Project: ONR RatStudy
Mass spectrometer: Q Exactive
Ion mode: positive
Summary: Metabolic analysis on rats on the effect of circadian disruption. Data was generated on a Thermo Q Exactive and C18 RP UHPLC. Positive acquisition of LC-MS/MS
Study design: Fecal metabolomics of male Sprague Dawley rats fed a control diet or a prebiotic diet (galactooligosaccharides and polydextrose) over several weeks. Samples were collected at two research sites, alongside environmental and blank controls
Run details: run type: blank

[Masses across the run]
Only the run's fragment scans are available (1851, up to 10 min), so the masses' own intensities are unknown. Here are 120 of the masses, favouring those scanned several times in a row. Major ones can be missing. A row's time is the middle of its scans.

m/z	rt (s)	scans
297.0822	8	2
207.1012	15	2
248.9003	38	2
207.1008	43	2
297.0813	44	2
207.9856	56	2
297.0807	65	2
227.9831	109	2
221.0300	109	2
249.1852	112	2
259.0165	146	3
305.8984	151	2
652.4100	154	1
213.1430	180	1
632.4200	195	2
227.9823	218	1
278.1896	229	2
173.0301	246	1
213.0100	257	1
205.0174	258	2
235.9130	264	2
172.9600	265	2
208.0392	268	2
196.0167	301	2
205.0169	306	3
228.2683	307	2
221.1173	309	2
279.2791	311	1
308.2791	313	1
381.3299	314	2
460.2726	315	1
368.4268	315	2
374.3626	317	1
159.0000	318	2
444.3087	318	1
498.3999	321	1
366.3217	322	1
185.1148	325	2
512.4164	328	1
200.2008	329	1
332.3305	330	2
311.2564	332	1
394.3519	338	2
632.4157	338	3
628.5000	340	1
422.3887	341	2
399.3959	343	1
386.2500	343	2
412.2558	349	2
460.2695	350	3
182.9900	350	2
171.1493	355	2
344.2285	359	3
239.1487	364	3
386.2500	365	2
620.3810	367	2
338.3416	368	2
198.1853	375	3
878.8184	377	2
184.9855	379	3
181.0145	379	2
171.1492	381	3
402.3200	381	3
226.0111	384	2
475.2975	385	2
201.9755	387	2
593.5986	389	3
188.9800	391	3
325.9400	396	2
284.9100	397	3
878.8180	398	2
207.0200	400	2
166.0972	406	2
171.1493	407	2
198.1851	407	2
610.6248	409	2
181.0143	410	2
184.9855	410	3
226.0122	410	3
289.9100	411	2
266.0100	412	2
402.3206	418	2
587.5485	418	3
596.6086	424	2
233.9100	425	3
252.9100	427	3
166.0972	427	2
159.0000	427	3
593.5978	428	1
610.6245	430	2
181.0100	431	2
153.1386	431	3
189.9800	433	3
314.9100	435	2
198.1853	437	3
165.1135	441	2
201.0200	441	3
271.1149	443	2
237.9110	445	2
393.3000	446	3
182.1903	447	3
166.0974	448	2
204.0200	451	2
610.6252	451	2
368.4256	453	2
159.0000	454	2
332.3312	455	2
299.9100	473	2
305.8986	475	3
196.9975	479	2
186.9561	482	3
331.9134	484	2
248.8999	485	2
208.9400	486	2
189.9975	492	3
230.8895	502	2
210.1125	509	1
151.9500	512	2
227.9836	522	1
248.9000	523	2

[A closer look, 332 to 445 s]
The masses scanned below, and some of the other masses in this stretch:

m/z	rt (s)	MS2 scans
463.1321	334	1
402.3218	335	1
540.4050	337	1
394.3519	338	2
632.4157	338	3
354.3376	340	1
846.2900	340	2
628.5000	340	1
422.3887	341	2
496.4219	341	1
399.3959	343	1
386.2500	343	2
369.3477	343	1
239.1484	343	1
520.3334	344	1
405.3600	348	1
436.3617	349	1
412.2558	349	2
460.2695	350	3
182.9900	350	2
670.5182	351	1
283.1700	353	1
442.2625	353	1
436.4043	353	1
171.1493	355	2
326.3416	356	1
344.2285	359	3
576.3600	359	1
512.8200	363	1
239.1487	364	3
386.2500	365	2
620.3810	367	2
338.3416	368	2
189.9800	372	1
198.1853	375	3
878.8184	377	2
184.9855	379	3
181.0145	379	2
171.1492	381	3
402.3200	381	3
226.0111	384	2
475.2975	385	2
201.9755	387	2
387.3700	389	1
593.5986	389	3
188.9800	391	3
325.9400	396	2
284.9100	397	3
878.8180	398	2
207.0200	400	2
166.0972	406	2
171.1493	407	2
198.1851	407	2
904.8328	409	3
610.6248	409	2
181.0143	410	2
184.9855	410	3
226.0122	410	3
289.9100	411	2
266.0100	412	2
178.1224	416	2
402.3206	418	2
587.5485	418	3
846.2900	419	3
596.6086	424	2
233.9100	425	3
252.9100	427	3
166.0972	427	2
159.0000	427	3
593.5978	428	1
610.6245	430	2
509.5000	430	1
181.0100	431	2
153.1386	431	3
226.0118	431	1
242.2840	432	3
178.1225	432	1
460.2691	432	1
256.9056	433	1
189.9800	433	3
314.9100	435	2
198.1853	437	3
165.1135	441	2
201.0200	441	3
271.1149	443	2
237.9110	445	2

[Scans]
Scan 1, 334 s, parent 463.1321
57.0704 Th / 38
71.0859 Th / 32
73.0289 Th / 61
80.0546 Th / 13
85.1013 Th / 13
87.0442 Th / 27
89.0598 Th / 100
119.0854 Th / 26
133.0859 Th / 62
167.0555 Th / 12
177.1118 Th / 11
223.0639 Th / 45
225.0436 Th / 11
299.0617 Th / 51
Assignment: Reads as siloxane background ion.

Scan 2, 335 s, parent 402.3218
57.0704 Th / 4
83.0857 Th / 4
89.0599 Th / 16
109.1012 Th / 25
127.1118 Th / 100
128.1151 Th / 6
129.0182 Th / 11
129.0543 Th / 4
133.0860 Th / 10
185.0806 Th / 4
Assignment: Ion C22H44NO5+, likely [M+NH4]+ of C22H40O5; structure open.
Assigned peaks: 185.0806: C9H13O4+; 129.0543: C6H9O3+; 129.0182: C5H5O4+; 127.1118: C8H15O+; 109.1012: C8H13+; 83.0857: C6H11+; 57.0704: C4H9+

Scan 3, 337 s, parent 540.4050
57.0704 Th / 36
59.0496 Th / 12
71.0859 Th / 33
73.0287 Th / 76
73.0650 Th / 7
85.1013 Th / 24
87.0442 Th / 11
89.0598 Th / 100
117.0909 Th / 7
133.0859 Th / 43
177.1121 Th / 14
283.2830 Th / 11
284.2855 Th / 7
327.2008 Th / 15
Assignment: Ion C27H58NO9+, likely [M+NH4]+ of C27H54O9; structure open.
Assigned peaks: 327.2008: C14H31O8+; 177.1121: C8H17O4+; 133.0859: C6H13O3+; 117.0909: C6H13O2+; 89.0598: C4H9O2+; 87.0442: C4H7O2+; 85.1013: C6H13+; 73.0650: C4H9O+; 73.0287: C3H5O2+; 71.0859: C5H11+; 59.0496: C3H7O+; 57.0704: C4H9+
Ranked candidates for C27H54O9 [M+NH4]+: CCCCCCCCCCCCOCCOCCOCCOCCOCCOCCOCCOC=O (in silico) 0.18; not listed 0.82

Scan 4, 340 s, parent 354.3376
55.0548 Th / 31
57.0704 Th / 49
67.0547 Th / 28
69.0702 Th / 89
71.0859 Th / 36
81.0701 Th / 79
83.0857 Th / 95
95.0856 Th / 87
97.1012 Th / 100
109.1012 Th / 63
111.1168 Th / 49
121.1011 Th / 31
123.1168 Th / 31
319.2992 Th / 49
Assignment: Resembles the [M+H]+ spectrum of FA 22:1 amide (m/z 338.3417); the precursor differs by +O. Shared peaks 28, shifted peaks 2. Ion C22H44NO2+, neutral C22H43NO2. Probably an extra oxygen (hydroxylated or oxidized form); the site is not known. The formula is firmer than the structure.
Assigned peaks: 319.2992: C22H39O+ (H2O + NH3 lost); 123.1168: C9H15+; 121.1011: C9H13+; 111.1168: C8H15+; 109.1012: C8H13+; 97.1012: C7H13+; 95.0856: C7H11+; 83.0857: C6H11+; 81.0701: C6H9+; 71.0859: C5H11+; 69.0702: C5H9+; 67.0547: C5H7+; 57.0704: C4H9+; 55.0548: C4H7+

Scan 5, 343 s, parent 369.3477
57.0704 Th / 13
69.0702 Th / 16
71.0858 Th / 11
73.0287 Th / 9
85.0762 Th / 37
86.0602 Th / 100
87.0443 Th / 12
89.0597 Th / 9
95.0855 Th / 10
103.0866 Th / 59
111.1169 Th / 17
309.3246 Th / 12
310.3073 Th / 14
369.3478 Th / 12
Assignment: Ion C22H45N2O2+, likely [M+H]+ of C22H44N2O2; structure open.
Assigned peaks: 369.3478: precursor; 309.3246: C20H41N2+ (C2H4O2 lost); 111.1169: C8H15+; 103.0866: C4H11N2O+; 95.0855: C7H11+; 87.0443: C4H7O2+; 86.0602: C4H8NO+; 85.0762: C4H9N2+; 73.0287: C3H5O2+; 71.0858: C5H11+; 69.0702: C5H9+; 57.0704: C4H9+
Ranked candidates for C22H44N2O2 [M+H]+: CCCCCCCCCCCCCCCCCC(=O)NCCNC(C)=O (in silico) 0.17; not listed 0.83

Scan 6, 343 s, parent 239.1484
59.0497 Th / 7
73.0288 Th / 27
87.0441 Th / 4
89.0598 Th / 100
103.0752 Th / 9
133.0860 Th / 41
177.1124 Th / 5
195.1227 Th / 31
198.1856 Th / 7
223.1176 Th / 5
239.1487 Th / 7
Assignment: The ion is C10H23O6+. Likely class: Organooxygen compounds. May be an in-source fragment.
Assigned peaks: 239.1487: precursor; 223.1176: C9H19O6+ (CH4 lost); 195.1227: C8H19O5+ (C2H4O lost); 177.1124: C8H17O4+ (C2H6O2 lost); 133.0860: C6H13O3+ (C4H10O3 lost); 103.0752: C5H11O2+ (C5H12O4 lost); 89.0598: C4H9O2+ (C6H14O4 lost); 87.0441: C4H7O2+; 73.0288: C3H5O2+; 59.0497: C3H7O+ (C7H16O5 lost)

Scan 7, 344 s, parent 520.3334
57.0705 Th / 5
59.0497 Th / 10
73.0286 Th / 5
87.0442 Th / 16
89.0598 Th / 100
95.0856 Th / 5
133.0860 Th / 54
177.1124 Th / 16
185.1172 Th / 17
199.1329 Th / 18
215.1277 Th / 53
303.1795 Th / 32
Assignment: Likely undecaethylene glycol, OCCOCCOCCOCCOCCOCCOCCOCCOCCOCCOCCO (C22H46O12, [M+NH4]+). Likely class: Organooxygen compounds.
Assigned peaks: 215.1277: C11H19O4+; 199.1329: C11H19O3+; 185.1172: C10H17O3+; 177.1124: C8H17O4+ (piece *CCOCCOCCOCCO); 133.0860: C6H13O3+ (piece *CCOCCOCCO); 95.0856: C7H11+; 89.0598: C4H9O2+ (piece *CCOCCO); 87.0442: C4H7O2+; 73.0286: C3H5O2+; 59.0497: C3H7O+; 57.0705: C4H9+
Ranked candidates for C22H46O12 [M+NH4]+: undecaethylene glycol, OCCOCCOCCOCCOCCOCCOCCOCCOCCOCCOCCO 0.79; not listed 0.21

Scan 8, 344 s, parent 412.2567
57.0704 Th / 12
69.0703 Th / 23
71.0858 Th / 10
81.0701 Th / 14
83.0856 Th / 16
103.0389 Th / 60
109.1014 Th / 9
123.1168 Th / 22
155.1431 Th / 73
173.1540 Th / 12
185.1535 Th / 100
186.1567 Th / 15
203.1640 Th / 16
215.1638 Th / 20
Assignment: Ion C18H38NO9+, likely [M+NH4]+ of C18H34O9; structure open.
Assigned peaks: 215.1638: C12H23O3+ (C6H15NO6 lost); 203.1640: C11H23O3+; 185.1535: C11H21O2+; 173.1540: C10H21O2+; 155.1431: C10H19O+; 123.1168: C9H15+; 109.1014: C8H13+; 103.0389: C4H7O3+; 83.0856: C6H11+; 81.0701: C6H9+; 71.0858: C5H11+; 69.0703: C5H9+; 57.0704: C4H9+

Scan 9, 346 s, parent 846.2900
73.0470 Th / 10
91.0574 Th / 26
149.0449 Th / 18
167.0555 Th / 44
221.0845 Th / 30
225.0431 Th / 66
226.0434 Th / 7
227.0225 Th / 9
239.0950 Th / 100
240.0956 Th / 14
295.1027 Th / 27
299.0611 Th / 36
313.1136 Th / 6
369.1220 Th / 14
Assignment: Reads as siloxane background ion.

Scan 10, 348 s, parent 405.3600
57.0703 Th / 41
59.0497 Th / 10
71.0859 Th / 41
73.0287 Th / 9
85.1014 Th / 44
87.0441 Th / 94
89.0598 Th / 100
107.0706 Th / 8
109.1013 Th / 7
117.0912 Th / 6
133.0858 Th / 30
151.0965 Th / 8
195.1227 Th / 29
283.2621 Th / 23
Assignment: Ion C23H49O5+, likely [M+H]+ of C23H48O5; structure open. Likely class: Organooxygen compounds.
Assigned peaks: 195.1227: C8H19O5+; 151.0965: C6H15O4+; 117.0912: C6H13O2+; 109.1013: C8H13+; 107.0706: C4H11O3+; 87.0441: C4H7O2+; 85.1014: C6H13+; 73.0287: C3H5O2+; 71.0859: C5H11+; 59.0497: C3H7O+; 57.0703: C4H9+

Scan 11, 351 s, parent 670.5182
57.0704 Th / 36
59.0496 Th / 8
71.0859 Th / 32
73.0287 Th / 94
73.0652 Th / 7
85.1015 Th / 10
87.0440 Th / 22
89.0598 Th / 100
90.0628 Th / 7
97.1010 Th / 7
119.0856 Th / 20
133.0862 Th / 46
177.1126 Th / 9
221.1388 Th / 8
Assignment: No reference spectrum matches. Formula: undetermined. Fragments with one fitting formula: 119.0856 C9H11+, 97.1010 C7H13+, 89.0598 C4H9O2+, 87.0440 C4H7O2+, 85.1015 C6H13+, 73.0287 C3H5O2+, 71.0859 C5H11+, 59.0496 C3H7O+, 57.0704 C4H9+.

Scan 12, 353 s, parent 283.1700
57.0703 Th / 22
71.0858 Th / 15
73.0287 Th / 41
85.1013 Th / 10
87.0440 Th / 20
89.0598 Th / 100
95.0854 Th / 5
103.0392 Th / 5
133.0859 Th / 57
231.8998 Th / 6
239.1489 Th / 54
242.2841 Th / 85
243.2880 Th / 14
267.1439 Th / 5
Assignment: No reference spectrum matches. Formula: undetermined. Fragments with one fitting formula: 95.0854 C7H11+, 89.0598 C4H9O2+, 87.0440 C4H7O2+, 85.1013 C6H13+, 73.0287 C3H5O2+, 71.0858 C5H11+, 57.0703 C4H9+.

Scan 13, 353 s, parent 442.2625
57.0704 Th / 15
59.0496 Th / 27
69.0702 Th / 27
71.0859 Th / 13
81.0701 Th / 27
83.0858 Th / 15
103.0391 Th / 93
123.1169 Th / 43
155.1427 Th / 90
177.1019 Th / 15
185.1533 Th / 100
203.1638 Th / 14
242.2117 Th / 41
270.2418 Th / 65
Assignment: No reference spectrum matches. Formula candidates: C23H40NO5S+, score 0.57; C19H40NO10+, score 0.13. The first would be C23H39NO5S as [M+H]+. Under C23H40NO5S+: peaks explained: 270.2418 C16H32NO2+, 242.2117 C14H28NO2+, 203.1638 C11H23O3+, 185.1533 C11H21O2+, 155.1427 C10H19O+, 123.1169 C9H15+, 103.0391 C4H7O3+, 83.0858 C6H11+, 81.0701 C6H9+, 71.0859 C5H11+, 69.0702 C5H9+, 59.0496 C3H7O+, 57.0704 C4H9+.

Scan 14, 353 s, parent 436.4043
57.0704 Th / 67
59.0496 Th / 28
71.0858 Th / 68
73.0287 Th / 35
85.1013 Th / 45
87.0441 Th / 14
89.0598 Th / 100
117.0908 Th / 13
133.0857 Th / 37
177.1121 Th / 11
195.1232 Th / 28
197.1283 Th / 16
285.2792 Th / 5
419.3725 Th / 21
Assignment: Ion C24H54NO5+, likely [M+NH4]+ of C24H50O5; structure open. Likely class: Organooxygen compounds.
Assigned peaks: 419.3725: C24H51O5+ (NH3 lost); 195.1232: C8H19O5+; 117.0908: C6H13O2+; 87.0441: C4H7O2+; 85.1013: C6H13+; 73.0287: C3H5O2+; 71.0858: C5H11+; 59.0496: C3H7O+; 57.0704: C4H9+
Ranked candidates for C24H50O5 [M+NH4]+: 2-[2-[2-(2-hexadecoxyethoxy)ethoxy]ethoxy]ethanol, CCCCCCCCCCCCCCCCOCCOCCOCCOCCO 0.43; not listed 0.57

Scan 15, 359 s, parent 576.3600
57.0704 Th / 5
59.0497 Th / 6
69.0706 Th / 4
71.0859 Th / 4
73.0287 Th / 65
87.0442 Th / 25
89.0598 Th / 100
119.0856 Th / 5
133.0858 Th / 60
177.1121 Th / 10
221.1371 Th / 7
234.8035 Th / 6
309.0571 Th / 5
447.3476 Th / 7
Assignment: Best ion formula, uncertain: C25H54NO13+.
Assigned peaks: 221.1371: C10H21O5+; 177.1121: C8H17O4+; 133.0858: C6H13O3+; 119.0856: C9H11+; 89.0598: C4H9O2+; 87.0442: C4H7O2+; 73.0287: C3H5O2+; 71.0859: C5H11+; 69.0706: C5H9+; 59.0497: C3H7O+; 57.0704: C4H9+
Ranked candidates for C25H50O13 [M+NH4]+: CCOC(=O)CCOCCOCCOCCOCCOCCOCCOCCOCCOCCOCCO 0.24; OCCOCCOCCOCCOCCOCCOCCOCCOCCOCCOCCOCC1CO1 0.17; not listed 0.59

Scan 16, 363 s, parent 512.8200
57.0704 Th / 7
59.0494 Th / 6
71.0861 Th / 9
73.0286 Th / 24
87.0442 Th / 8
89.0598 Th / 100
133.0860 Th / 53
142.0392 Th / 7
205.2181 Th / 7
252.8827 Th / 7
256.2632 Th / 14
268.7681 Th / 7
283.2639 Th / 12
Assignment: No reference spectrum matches. Formula: undetermined. Fragments with one fitting formula: 89.0598 C4H9O2+, 87.0442 C4H7O2+, 73.0286 C3H5O2+, 71.0861 C5H11+, 59.0494 C3H7O+, 57.0704 C4H9+.

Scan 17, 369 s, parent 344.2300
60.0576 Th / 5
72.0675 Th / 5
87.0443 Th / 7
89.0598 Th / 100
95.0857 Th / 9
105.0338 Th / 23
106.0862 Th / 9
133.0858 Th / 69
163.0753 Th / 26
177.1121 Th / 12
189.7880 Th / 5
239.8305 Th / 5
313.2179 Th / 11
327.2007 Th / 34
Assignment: Tentatively heptaethylene glycol, OCCOCCOCCOCCOCCOCCOCCO (C14H30O8, [M+NH4]+). Likely class: Organooxygen compounds.
Assigned peaks: 327.2007: C14H31O8+ (NH3 lost); 177.1121: C8H17O4+; 163.0753: C10H11O2+; 133.0858: C6H13O3+; 105.0338: C7H5O+; 95.0857: C7H11+; 89.0598: C4H9O2+; 87.0443: C4H7O2+
Ranked candidates for C14H30O8 [M+NH4]+: heptaethylene glycol, OCCOCCOCCOCCOCCOCCOCCO 0.57; not listed 0.43

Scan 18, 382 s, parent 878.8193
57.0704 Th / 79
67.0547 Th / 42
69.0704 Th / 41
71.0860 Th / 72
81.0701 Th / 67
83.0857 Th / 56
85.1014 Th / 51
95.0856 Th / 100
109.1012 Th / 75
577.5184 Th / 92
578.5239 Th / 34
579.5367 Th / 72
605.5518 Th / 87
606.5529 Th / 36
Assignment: triacylglycerol; TG 52:1; C55H104O6; [M+NH4]+.
Assigned peaks: 605.5518: C39H73O4+; 579.5367: C37H71O4+; 577.5184: C37H69O4+; 109.1012: C8H13+; 95.0856: C7H11+; 85.1014: C6H13+; 83.0857: C6H11+; 81.0701: C6H9+; 71.0860: C5H11+; 69.0704: C5H9+; 67.0547: C5H7+; 57.0704: C4H9+

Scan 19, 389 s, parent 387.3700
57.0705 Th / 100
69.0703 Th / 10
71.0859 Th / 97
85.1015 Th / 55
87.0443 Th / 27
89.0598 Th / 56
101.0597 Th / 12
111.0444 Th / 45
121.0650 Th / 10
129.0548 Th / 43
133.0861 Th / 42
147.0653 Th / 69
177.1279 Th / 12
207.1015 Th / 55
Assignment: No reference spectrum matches. Formula: undetermined. Fragments with one fitting formula: 89.0598 C4H9O2+, 87.0443 C4H7O2+, 85.1015 C6H13+, 71.0859 C5H11+, 69.0703 C5H9+, 57.0705 C4H9+.

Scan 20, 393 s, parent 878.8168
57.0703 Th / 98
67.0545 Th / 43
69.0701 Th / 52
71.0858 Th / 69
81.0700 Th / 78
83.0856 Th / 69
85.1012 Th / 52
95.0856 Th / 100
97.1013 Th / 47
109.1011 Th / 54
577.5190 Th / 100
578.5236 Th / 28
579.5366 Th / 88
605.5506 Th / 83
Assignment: Level 3: TG 52:1 | C55H104O6 | [M+NH4]+.
Assigned peaks: 605.5506: C39H73O4+; 579.5366: C37H71O4+; 577.5190: C37H69O4+; 109.1011: C8H13+; 97.1013: C7H13+; 95.0856: C7H11+; 85.1012: C6H13+; 83.0856: C6H11+; 81.0700: C6H9+; 71.0858: C5H11+; 69.0701: C5H9+; 67.0545: C5H7+; 57.0703: C4H9+

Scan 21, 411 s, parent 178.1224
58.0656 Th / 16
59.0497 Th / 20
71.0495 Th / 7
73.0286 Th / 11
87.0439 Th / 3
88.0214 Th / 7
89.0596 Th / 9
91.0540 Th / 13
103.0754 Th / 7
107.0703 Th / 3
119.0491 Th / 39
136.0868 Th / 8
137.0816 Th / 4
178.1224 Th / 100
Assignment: Ion C11H16NO+, likely [M+H]+ of C11H15NO; structure open.
Assigned peaks: 178.1224: precursor; 119.0491: C8H7O+ (C3H9N lost); 91.0540: C7H7+ (C4H9NO lost); 71.0495: C4H7O+ (C7H9N lost); 59.0497: C3H7O+ (C8H9N lost); 58.0656: C3H8N+ (C8H8O lost)

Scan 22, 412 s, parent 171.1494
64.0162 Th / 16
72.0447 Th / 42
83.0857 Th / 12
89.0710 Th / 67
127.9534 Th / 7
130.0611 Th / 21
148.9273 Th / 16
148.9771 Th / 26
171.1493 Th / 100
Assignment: Ion C9H19N2O+, likely [M+H]+ of C9H18N2O; structure open.
Assigned peaks: 171.1493: precursor; 89.0710: C3H9N2O+ (C6H10 lost); 83.0857: C6H11+ (C3H8N2O lost); 72.0447: C3H6NO+ (C6H13N lost)
Ranked candidates for C9H18N2O [M+H]+: 3-Cyclohexyl-1,1-dimethylurea, CN(C)C(=O)NC1CCCCC1 0.36; not listed 0.64

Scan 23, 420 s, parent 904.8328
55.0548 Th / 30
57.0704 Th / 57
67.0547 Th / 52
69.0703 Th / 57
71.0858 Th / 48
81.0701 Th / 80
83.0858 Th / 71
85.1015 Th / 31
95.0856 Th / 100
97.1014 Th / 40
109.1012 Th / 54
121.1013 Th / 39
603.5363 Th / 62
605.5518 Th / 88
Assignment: [M+NH4]+ of TG 54:2, C57H106O6 (rule-based lipid annotation). Sum composition; the individual chains are not resolved.
Assigned peaks: 605.5518: C39H73O4+; 603.5363: C39H71O4+; 121.1013: C9H13+; 109.1012: C8H13+; 97.1014: C7H13+; 95.0856: C7H11+; 85.1015: C6H13+; 83.0858: C6H11+; 81.0701: C6H9+; 71.0858: C5H11+; 69.0703: C5H9+; 67.0547: C5H7+; 57.0704: C4H9+; 55.0548: C4H7+

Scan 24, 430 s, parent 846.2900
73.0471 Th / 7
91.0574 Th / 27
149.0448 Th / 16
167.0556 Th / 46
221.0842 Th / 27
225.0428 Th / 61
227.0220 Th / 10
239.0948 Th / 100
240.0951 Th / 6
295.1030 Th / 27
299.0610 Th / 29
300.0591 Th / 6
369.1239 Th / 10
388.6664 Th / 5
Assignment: Reads as siloxane background ion.

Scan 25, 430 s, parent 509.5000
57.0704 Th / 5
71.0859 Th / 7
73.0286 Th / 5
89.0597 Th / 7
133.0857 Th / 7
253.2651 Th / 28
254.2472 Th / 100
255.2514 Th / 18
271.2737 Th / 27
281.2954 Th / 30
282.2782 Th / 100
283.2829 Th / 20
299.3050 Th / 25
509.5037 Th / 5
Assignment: Likely N-[2-(tetradecanoylamino)ethyl]hexadecanamide, CCCCCCCCCCCCCCCC(=O)NCCNC(=O)CCCCCCCCCCCCC or a close isomer (C32H64N2O2, [M+H]+).
Assigned peaks: 509.5037: precursor; 299.3050: C18H39N2O+; 282.2782: C18H36NO+; 281.2954: C18H37N2+; 271.2737: C16H35N2O+; 254.2472: C16H32NO+; 253.2651: C16H33N2+; 73.0286: C3H5O2+; 71.0859: C5H11+; 57.0704: C4H9+

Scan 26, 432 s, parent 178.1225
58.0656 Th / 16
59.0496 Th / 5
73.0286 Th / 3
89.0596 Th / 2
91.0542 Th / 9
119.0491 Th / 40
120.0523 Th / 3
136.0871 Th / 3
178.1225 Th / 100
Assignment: The ion is C11H16NO+.
Assigned peaks: 178.1225: precursor; 119.0491: C8H7O+ (C3H9N lost); 91.0542: C7H7+ (C4H9NO lost); 59.0496: C3H7O+ (C8H9N lost); 58.0656: C3H8N+ (C8H8O lost)
Ranked candidates for C11H16NO [M]+: (3-formylphenyl)methyl-trimethylazanium, C[N+](C)(C)Cc1cccc(C=O)c1 0.17; (2-formylphenyl)methyl-trimethylazanium, C[N+](C)(C)Cc1ccccc1C=O 0.17; trimethyl(phenacyl)azanium, C[N+](C)(C)CC(=O)c1ccccc1 0.16; (4-formylphenyl)methyl-trimethylazanium, C[N+](C)(C)Cc1ccc(C=O)cc1 0.04; not listed 0.46

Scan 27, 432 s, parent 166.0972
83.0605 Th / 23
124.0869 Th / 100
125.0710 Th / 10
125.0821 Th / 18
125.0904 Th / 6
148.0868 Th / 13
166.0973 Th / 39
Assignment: Ion C8H12N3O+, likely [M+H]+ of C8H11N3O; structure open.
Assigned peaks: 166.0973: precursor; 148.0868: C8H10N3+ (H2O lost); 125.0710: C6H9N2O+ (C2H3N lost); 124.0869: C6H10N3+ (C2H2O lost); 83.0605: C4H7N2+ (C4H5NO lost)
Ranked candidates for C8H11N3O [M+H]+: N-(2,5-dimethylpyrimidin-4-yl)acetamide, CC(=O)Nc1nc(C)ncc1C (in silico) 0.09; CC(=O)Nc1cnc(C)nc1C (in silico) 0.04; CC(=O)Nc1nc(C)cnc1C (in silico) 0.04; not listed 0.83

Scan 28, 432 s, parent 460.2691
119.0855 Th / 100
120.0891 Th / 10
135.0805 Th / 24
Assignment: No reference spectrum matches. Formula: undetermined. Fragments with one fitting formula: 119.0855 C9H11+.

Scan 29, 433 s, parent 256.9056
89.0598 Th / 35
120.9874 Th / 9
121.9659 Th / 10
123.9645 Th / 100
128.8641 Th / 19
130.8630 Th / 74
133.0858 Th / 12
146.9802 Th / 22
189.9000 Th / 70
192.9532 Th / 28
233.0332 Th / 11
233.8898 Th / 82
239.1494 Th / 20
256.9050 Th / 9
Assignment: Reads as inorganic or metal-containing ion.

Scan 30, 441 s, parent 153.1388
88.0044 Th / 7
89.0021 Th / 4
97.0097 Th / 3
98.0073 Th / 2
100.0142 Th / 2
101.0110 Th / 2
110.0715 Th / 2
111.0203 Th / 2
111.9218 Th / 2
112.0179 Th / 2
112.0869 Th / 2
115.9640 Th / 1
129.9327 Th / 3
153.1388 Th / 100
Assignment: Best ion formula, uncertain: C9H17N2+. This scan alone may not settle the call.

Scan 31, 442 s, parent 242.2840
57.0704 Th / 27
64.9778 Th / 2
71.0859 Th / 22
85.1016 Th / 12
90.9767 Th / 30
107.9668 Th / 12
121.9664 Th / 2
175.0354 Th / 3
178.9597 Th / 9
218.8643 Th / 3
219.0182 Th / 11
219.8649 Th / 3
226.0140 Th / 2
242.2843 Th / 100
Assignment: The ion is C16H36N+.

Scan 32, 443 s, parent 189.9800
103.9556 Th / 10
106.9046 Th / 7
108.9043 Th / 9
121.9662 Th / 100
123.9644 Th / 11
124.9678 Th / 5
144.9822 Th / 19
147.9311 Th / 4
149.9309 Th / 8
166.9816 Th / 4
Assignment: Reads as inorganic or metal-containing ion.

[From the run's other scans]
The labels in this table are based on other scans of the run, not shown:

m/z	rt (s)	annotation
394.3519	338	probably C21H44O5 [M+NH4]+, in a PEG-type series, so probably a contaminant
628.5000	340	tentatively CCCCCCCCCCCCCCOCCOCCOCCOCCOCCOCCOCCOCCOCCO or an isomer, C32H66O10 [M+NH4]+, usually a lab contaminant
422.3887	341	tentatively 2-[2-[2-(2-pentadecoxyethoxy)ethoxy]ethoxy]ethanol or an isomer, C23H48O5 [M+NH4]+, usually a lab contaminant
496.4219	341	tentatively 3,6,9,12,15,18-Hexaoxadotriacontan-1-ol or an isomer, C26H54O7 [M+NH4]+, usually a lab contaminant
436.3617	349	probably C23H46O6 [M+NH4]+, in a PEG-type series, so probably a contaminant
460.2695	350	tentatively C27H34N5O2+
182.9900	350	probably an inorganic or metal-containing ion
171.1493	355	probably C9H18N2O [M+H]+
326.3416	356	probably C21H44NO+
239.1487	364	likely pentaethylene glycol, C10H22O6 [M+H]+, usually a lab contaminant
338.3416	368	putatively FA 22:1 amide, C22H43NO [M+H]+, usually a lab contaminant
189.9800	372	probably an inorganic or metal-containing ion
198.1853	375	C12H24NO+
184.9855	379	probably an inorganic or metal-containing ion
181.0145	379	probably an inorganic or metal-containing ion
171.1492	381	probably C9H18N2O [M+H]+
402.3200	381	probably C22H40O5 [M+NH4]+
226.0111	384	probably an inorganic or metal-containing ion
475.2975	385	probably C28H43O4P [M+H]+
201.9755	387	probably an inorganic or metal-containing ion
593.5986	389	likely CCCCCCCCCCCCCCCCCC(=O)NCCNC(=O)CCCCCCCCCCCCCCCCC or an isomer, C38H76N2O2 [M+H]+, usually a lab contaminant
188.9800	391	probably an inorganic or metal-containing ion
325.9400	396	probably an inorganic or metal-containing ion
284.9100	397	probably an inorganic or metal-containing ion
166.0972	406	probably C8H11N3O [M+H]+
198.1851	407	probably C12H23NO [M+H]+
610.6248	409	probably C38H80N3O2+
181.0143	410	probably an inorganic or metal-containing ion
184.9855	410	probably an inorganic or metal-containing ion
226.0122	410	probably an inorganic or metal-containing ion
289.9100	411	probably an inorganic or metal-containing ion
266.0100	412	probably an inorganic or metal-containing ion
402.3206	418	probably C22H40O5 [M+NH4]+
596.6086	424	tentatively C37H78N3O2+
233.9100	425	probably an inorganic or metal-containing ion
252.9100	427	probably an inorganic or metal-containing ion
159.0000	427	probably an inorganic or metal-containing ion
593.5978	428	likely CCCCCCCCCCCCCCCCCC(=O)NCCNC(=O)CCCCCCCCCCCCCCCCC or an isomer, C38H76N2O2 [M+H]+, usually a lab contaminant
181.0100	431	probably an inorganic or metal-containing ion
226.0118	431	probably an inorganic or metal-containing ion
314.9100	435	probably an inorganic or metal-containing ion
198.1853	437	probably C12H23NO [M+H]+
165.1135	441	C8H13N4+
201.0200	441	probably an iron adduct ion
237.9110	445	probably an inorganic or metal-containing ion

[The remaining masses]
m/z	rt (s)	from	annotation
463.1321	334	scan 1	probably a siloxane background ion
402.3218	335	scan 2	probably C22H40O5 [M+NH4]+
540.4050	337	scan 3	probably C27H54O9 [M+NH4]+
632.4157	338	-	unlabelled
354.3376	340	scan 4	probably C22H43NO2 [M+H]+
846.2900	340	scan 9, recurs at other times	probably a siloxane background ion (perhaps background, or a peak's tail)
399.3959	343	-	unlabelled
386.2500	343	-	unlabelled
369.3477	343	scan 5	probably C22H44N2O2 [M+H]+
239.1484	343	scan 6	C10H23O6+
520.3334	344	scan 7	likely undecaethylene glycol, C22H46O12 [M+NH4]+, usually a lab contaminant
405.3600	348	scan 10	probably C23H48O5 [M+H]+
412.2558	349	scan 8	probably C18H34O9 [M+NH4]+
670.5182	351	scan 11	unlabelled
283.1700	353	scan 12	unlabelled
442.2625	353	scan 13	unlabelled
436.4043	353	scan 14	probably C24H50O5 [M+NH4]+
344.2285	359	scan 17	tentatively heptaethylene glycol, C14H30O8 [M+NH4]+, usually a lab contaminant
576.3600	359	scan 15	tentatively C25H54NO13+
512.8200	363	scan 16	unlabelled
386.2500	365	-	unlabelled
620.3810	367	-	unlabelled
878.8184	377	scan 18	TG 52:1, C55H104O6 [M+NH4]+
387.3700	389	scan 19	unlabelled
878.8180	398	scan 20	TG 52:1, C55H104O6 [M+NH4]+
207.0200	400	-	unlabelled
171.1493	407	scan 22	probably C9H18N2O [M+H]+
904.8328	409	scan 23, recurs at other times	TG 54:2, C57H106O6 [M+NH4]+ (perhaps background, or a peak's tail)
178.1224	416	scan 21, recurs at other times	probably C11H15NO [M+H]+ (perhaps background, or a peak's tail)
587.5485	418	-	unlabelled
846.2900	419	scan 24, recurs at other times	probably a siloxane background ion (perhaps background, or a peak's tail)
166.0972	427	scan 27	probably C8H11N3O [M+H]+
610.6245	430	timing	probably [M+NH4]+ of the molecule that gives 593.5978 (C38H76N2O2), usually a lab contaminant
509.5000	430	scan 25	likely N-[2-(tetradecanoylamino)ethyl]hexadecanamide or an isomer, C32H64N2O2 [M+H]+, usually a lab contaminant
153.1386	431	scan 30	tentatively C9H17N2+
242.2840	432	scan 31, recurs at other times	probably C16H36N+ (perhaps background, or a peak's tail)
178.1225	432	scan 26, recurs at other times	C11H16NO+ (perhaps background, or a peak's tail)
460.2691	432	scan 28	unlabelled
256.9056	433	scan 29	probably an inorganic or metal-containing ion
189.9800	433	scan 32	probably an inorganic or metal-containing ion
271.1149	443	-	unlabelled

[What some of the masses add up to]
- At 428 s, 2 masses probably come from one molecule, likely CCCCCCCCCCCCCCCCCC(=O)NCCNC(=O)CCCCCCCCCCCCCCCCC or an isomer (C38H76N2O2), usually a lab contaminant: 593.5978 [M+H]+ and 610.6245 [M+NH4]+.